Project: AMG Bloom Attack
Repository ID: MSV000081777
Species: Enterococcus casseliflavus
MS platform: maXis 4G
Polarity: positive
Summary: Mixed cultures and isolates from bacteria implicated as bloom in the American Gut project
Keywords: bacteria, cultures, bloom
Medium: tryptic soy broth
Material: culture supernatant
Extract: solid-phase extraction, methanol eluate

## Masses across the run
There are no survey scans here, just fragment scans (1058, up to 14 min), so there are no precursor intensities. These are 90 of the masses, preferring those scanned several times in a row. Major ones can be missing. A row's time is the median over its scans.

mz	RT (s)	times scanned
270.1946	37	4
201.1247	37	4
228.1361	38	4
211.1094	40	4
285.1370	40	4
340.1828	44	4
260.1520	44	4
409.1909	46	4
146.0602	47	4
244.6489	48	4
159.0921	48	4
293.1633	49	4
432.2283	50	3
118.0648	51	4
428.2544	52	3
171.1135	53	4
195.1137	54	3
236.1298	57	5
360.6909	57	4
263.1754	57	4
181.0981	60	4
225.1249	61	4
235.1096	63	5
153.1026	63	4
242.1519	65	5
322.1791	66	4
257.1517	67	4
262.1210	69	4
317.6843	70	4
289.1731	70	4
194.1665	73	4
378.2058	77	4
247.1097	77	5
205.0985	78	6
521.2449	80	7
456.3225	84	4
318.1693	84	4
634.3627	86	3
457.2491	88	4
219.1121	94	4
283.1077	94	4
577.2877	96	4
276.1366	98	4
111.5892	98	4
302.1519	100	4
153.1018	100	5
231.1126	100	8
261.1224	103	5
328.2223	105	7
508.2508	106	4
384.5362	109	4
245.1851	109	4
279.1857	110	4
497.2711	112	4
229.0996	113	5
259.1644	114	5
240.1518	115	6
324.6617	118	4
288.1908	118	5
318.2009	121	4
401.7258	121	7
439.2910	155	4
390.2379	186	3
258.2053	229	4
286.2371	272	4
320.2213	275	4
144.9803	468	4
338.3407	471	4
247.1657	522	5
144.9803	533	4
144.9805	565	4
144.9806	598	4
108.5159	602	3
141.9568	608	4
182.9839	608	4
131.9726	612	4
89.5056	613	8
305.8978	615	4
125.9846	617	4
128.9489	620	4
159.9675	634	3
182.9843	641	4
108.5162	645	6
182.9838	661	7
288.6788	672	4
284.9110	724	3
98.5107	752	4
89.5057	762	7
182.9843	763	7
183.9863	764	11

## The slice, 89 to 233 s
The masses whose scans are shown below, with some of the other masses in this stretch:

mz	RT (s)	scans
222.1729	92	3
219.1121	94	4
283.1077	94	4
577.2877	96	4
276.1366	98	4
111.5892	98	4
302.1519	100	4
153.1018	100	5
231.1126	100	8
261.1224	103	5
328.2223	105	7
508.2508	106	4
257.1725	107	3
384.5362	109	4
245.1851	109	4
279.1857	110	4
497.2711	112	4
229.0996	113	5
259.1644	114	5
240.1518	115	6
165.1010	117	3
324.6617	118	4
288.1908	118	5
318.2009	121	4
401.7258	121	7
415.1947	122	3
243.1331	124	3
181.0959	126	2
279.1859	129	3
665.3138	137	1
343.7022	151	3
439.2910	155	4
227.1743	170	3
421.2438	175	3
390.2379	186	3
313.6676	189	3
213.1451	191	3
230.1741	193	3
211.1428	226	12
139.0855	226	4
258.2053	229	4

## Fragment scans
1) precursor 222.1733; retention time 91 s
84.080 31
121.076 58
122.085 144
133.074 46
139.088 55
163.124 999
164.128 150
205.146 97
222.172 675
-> C11H20N5+; most likely C11H19N5 as [M+H]+. No structure assigned. Likely class: Diazines.
Assigned peaks:
- 222.172 C11H20N5+ (precursor)
- 205.146 C11H17N4+ (NH3 lost)
- 163.124 C10H15N2+ (CH5N3 lost)
- 133.074 C8H9N2+ (C3H11N3 lost)
- 121.076 C7H9N2+ (C4H11N3 lost)

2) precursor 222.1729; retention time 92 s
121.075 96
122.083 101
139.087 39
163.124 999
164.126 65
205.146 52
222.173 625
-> C11H20N5+; most likely C11H19N5 as [M+H]+. No structure assigned. Likely class: Diazines.
Assigned peaks:
- 222.173 C11H20N5+ (precursor)
- 205.146 C11H17N4+ (NH3 lost)
- 163.124 C10H15N2+ (CH5N3 lost)
- 121.075 C7H9N2+ (C4H11N3 lost)

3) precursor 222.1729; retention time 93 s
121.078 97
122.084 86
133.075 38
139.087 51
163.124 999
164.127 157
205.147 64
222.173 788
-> C11H20N5+; most likely C11H19N5 as [M+H]+. No structure assigned. Likely class: Diazines.
Assigned peaks:
- 222.173 C11H20N5+ (precursor)
- 205.147 C11H17N4+ (NH3 lost)
- 163.124 C10H15N2+ (CH5N3 lost)
- 121.078 C7H9N2+ (C4H11N3 lost)

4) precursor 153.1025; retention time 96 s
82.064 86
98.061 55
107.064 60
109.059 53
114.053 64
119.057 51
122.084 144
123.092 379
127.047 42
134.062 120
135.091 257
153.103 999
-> C8H13N2O+; most likely C8H12N2O as [M+H]+. No structure assigned.
Assigned peaks:
- 153.103 C8H13N2O+ (precursor)
- 135.091 C8H11N2+ (H2O lost)
- 123.092 C7H11N2+ (CH2O lost)
- 98.061 C5H8NO+ (C3H5N lost)
- 82.064 C5H8N+ (C3H5NO lost)

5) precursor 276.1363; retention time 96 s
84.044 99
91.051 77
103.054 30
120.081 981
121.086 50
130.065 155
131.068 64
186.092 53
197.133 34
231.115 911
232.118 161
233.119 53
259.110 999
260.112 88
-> Ion formula C14H18N3O3+; adduct and structure open. Likely class: Carboxylic acids and derivatives.
Assigned peaks:
- 259.110 C14H15N2O3+ (NH3 lost)
- 231.115 C13H15N2O2+ (CH3NO lost)
- 186.092 C12H12NO+ (C2H6N2O2 lost)
- 130.065 C9H8N+ (C5H10N2O3 lost)
- 120.081 C8H10N+ (C6H8N2O3 lost)
- 91.051 C2H7N2O2+ (C12H11NO lost)
- 84.044 C4H6NO+ (C10H12N2O2 lost)

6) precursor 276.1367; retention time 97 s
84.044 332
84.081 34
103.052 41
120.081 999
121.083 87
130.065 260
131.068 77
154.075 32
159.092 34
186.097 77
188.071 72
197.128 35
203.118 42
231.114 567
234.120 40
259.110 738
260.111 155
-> Ion formula C14H18N3O3+; adduct and structure open. Likely class: Carboxylic acids and derivatives.
Assigned peaks:
- 259.110 C14H15N2O3+ (NH3 lost)
- 231.114 C13H15N2O2+ (CH3NO lost)
- 203.118 C12H15N2O+ (C2H3NO2 lost)
- 188.071 C11H10NO2+ (C3H8N2O lost)
- 130.065 C9H8N+ (C5H10N2O3 lost)
- 120.081 C8H10N+ (C6H8N2O3 lost)
- 103.052 C3H7N2O2+ (C11H11NO lost)
- 84.044 C4H6NO+ (C10H12N2O2 lost)

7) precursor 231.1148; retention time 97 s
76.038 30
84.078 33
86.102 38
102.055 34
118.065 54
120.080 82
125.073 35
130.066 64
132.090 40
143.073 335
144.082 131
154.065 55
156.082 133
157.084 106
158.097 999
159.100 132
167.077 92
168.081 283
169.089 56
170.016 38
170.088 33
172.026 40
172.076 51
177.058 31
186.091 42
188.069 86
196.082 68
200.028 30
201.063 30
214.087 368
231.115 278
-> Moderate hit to Tetrahydroharman-3-carboxylic acid, C(=O)(O)C1Cc2c([nH]c3ccccc23)C(C)N1; C13H14N2O2 as [M+H]+. The formula is firmer than the structure. Belongs to Harmala alkaloids.
Assigned peaks:
- 231.115 C13H15N2O2+ (precursor)
- 214.087 C13H12NO2+ (NH3 lost)
- 188.069 C11H10NO2+ (C2H5N lost)
- 172.076 C11H10NO+ (C2H5NO lost)
- 168.081 C12H10N+ (CH5NO2 lost)
- 158.097 C11H12N+ (C2H3NO2 lost)
- 156.082 C11H10N+ (C2H5NO2 lost)
- 154.065 C11H8N+ (C2H7NO2 lost)
- 144.082 C10H10N+ (C3H5NO2 lost)
- 130.066 C9H8N+ (C4H7NO2 lost)
- 118.065 C8H8N+ (C5H7NO2 lost)
- 102.055 C4H8NO2+ (C9H7N lost)

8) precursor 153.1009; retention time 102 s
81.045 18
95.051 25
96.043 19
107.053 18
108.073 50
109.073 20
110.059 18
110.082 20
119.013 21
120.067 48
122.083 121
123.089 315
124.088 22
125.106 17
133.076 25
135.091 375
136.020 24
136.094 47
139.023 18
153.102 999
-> C8H13N2O+; most likely C8H12N2O as [M+H]+. No structure assigned.
Assigned peaks:
- 153.102 C8H13N2O+ (precursor)
- 135.091 C8H11N2+ (H2O lost)
- 125.106 C7H13N2+ (CO lost)
- 110.059 C6H8NO+ (C2H5N lost)
- 81.045 C4H5N2+ (C4H8O lost)

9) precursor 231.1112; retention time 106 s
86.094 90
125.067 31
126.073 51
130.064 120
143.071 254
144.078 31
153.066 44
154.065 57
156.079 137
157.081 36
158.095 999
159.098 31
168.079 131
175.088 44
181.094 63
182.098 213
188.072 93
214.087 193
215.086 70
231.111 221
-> [M+H]+ of C13H14N2O2. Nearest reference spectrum Tetrahydroharman-3-carboxylic acid, CC1NC(C(=O)O)Cc2c1[nH]c1ccccc21; the fit is partial, so an isomer is as likely. Class: Harmala alkaloids.
Assigned peaks:
- 231.111 C13H15N2O2+ (precursor)
- 214.087 C13H12NO2+ (NH3 lost)
- 188.072 C11H10NO2+ (C2H5N lost)
- 158.095 C11H12N+ (C2H3NO2 lost)
- 154.065 C11H8N+ (C2H7NO2 lost)
- 130.064 C9H8N+ (C4H7NO2 lost)

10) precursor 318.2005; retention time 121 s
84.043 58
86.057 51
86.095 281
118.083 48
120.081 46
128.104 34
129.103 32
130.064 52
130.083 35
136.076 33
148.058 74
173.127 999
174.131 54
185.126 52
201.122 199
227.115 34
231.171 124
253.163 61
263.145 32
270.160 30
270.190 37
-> C14H28N3O5+; most likely C14H27N3O5 as [M+H]+. No structure assigned. Likely class: Carboxylic acids and derivatives.
Assigned peaks:
- 231.171 C11H23N2O3+ (C3H5NO2 lost)
- 201.122 C9H17N2O3+ (C5H11NO2 lost)
- 173.127 C8H17N2O2+ (C6H11NO3 lost)
- 130.064 C9H8N+
- 120.081 C8H10N+
- 86.095 C5H12N+
Structure candidates for C14H27N3O5 [M+H]+, most likely first:
- Ser-Leu-Val, CC(C)CC(NC(=O)C(N)CO)C(=O)NC(C(=O)O)C(C)C (0.19)
- Ser-Ile-Val, CCC(C)C(NC(=O)C(N)CO)C(=O)NC(C(=O)O)C(C)C (0.11)
- other (0.70)

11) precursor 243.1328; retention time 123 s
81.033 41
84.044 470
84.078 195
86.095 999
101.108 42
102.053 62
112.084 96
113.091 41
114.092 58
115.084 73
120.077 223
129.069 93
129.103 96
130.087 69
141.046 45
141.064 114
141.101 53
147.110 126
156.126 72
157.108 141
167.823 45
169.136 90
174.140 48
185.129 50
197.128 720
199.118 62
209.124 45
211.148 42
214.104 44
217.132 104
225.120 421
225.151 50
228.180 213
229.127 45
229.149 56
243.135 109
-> C11H19N2O4+; most likely C11H18N2O4 as [M+H]+. No structure assigned. Likely class: Carboxylic acids and derivatives.
Assigned peaks:
- 243.135 C11H19N2O4+ (precursor)
- 197.128 C10H17N2O2+ (CH2O2 lost)
- 185.129 C9H17N2O2+ (C2H2O2 lost)
- 141.101 C7H13N2O+ (C4H6O3 lost)
- 141.046 C9H5N2+
- 130.087 C6H12NO2+ (C5H7NO2 lost)
- 129.103 C6H13N2O+ (C5H6O3 lost)
- 129.069 C10H9+
- 114.092 C6H12NO+ (C5H7NO3 lost)
- 101.108 C5H13N2+ (C6H6O4 lost)
- 86.095 C5H12N+ (C6H7NO4 lost)
- 84.044 C4H6NO+ (C7H13NO3 lost)
- 81.033 C5H5O+ (C6H14N2O3 lost)
Structure candidates for C11H18N2O4 [M+H]+, most likely first:
- CC(C)CC1NC(=O)C(CCC(=O)O)NC1=O (0.38)
- Pyroglutamylleucine, CC(C)CC(NC(=O)C1CCC(=O)N1)C(=O)O (0.06)
- 3-(5-butan-2-yl-3,6-dioxopiperazin-2-yl)propanoic acid, CCC(C)C1NC(=O)C(CCC(=O)O)NC1=O (0.06)
- other (0.50)

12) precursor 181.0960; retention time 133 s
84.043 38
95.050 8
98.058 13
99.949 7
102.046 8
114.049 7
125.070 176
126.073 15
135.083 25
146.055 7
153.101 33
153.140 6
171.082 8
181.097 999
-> Ion formula C9H13N2O2+; adduct and structure open.
Assigned peaks:
- 181.097 C9H13N2O2+ (precursor)
- 153.101 C8H13N2O+ (CO lost)
- 125.070 C6H9N2O+ (C3H4O lost)
- 95.050 C6H7O+ (C3H6N2O lost)
- 84.043 C4H6NO+ (C5H7NO lost)

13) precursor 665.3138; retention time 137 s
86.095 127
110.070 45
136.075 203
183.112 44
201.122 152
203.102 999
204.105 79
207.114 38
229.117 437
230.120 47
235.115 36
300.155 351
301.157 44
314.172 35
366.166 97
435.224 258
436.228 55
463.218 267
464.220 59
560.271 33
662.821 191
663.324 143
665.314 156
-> C30H45N6O11+; most likely C30H44N6O11 as [M+H]+. No structure assigned. Likely class: Polypeptides.
Assigned peaks:
- 665.314 C30H45N6O11+ (precursor)
- 366.166 C17H24N3O6+
- 300.155 C13H22N3O5+
- 203.102 C8H15N2O4+
- 183.112 C9H15N2O2+
- 110.070 C5H8N3+
- 86.095 C5H12N+

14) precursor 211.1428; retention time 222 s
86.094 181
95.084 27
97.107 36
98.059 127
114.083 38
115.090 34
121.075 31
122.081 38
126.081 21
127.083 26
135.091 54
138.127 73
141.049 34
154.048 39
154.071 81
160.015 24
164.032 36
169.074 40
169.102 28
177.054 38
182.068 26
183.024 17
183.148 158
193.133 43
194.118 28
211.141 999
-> Mass differences fit NH3 to 194.118, H2O to 193.133, CO to 183.148. Formula: undetermined. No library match.

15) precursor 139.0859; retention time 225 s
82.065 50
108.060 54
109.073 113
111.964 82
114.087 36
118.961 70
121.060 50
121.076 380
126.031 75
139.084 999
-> Mass differences fit H2O to 121.076. Candidate ion formulas, none certain: C7H11N2O+, score 0.62. The first would be C7H10N2O as [M+H]+. Under C7H11N2O+: peaks explained: 121.076 C7H9N2+, 82.065 C5H8N+. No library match.

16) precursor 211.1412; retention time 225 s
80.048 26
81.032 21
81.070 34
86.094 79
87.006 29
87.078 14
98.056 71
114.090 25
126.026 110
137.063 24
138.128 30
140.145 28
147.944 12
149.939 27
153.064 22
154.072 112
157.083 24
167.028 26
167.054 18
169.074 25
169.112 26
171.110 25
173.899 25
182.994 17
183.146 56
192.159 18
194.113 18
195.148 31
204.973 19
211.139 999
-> Mass differences fit NH3 to 194.113, CO to 183.146. Formula: undetermined. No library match.

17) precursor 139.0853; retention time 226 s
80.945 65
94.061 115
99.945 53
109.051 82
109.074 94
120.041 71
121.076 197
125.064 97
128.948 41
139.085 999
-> Ion formula C7H11N2O+; adduct and structure open. A better scan would help confirm this.

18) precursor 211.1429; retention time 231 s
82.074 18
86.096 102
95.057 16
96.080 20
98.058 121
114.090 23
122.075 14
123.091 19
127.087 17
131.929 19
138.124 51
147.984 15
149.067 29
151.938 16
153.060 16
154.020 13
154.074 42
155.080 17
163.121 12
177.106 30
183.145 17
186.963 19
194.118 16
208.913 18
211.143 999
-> Ion formula C11H19N2O2+; adduct and structure open.

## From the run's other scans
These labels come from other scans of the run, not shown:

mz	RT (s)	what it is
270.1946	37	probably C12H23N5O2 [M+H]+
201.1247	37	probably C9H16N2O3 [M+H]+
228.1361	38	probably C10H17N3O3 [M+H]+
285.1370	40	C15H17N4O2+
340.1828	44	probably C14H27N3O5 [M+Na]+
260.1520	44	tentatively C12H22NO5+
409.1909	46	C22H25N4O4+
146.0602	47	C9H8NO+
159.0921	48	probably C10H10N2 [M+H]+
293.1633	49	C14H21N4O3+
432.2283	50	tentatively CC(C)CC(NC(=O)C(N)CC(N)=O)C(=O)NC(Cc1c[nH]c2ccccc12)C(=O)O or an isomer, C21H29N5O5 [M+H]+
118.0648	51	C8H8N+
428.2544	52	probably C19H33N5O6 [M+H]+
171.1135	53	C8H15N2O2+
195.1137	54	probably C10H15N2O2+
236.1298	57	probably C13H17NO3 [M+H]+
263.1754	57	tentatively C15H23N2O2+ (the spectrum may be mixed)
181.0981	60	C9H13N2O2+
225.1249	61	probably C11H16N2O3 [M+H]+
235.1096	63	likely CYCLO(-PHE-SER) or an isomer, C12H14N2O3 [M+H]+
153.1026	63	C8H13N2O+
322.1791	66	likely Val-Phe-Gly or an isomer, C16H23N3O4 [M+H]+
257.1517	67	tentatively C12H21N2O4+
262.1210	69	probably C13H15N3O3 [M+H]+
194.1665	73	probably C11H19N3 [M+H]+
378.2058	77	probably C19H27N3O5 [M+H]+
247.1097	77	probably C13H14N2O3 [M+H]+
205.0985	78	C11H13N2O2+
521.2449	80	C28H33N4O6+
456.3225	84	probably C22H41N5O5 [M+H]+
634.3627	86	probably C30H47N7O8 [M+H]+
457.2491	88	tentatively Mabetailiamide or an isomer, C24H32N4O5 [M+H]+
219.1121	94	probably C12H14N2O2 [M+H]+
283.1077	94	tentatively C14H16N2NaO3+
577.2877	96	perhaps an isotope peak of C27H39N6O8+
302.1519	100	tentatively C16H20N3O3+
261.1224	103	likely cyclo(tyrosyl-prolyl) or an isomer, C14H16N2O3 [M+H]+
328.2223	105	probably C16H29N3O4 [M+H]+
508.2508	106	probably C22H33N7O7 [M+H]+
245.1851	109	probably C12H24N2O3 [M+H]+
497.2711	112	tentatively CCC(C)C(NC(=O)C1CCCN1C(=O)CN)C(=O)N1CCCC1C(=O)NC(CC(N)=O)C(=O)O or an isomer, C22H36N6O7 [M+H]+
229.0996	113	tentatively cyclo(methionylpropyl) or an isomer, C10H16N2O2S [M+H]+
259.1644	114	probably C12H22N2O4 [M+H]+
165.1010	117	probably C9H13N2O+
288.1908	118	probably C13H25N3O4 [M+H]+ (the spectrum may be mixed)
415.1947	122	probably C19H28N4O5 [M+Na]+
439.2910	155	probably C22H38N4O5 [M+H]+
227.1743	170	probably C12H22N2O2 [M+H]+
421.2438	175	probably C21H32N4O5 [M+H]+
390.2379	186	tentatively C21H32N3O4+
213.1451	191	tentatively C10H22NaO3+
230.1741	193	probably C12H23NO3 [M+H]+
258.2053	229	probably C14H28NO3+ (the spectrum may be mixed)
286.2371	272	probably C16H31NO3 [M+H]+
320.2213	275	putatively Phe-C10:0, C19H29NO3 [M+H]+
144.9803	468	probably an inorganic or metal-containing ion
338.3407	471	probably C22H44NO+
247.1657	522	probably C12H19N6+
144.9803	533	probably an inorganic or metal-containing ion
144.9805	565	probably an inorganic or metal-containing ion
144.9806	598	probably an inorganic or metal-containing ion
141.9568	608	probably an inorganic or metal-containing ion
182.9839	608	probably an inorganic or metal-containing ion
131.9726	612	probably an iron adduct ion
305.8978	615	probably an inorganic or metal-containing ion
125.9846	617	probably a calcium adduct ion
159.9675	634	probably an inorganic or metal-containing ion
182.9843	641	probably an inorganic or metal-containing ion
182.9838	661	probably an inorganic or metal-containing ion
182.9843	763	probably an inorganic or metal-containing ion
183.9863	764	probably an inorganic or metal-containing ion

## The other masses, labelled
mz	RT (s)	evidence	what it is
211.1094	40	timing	probably [M+H-NH3]+ of the molecule that gives 228.1361 (C10H17N3O3)
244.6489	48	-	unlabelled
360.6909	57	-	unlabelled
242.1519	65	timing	probably [M+NH4]+ of the molecule that gives 225.1249 (C11H16N2O3)
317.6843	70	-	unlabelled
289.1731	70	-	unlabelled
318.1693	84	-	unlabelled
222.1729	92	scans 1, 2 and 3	probably C11H19N5 [M+H]+
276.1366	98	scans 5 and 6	C14H18N3O3+
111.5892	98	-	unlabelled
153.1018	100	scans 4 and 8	probably C8H12N2O [M+H]+
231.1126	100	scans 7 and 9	tentatively Tetrahydroharman-3-carboxylic acid or an isomer, C13H14N2O2 [M+H]+
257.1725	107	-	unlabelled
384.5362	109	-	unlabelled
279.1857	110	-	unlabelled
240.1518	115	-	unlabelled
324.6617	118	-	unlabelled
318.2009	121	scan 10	probably C14H27N3O5 [M+H]+
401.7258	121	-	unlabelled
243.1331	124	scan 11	probably C11H18N2O4 [M+H]+
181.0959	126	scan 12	C9H13N2O2+
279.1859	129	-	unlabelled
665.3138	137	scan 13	probably C30H44N6O11 [M+H]+
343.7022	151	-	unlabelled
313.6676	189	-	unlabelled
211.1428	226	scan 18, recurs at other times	probably C11H19N2O2+ (perhaps background, or a peak's tail)
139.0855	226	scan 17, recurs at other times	probably C7H11N2O+ (perhaps background, or a peak's tail)
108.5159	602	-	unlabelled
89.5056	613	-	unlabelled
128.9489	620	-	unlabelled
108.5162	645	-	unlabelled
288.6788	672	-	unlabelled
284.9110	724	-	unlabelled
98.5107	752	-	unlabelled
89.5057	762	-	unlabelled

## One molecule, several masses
- At 38 s, 2 masses probably come from one molecule, C10H17N3O3: 228.1361 [M+H]+ and 211.1094 [M+H-NH3]+.
- At 61 s, 2 masses probably come from one molecule, C11H16N2O3: 225.1249 [M+H]+ and 242.1519 [M+NH4]+.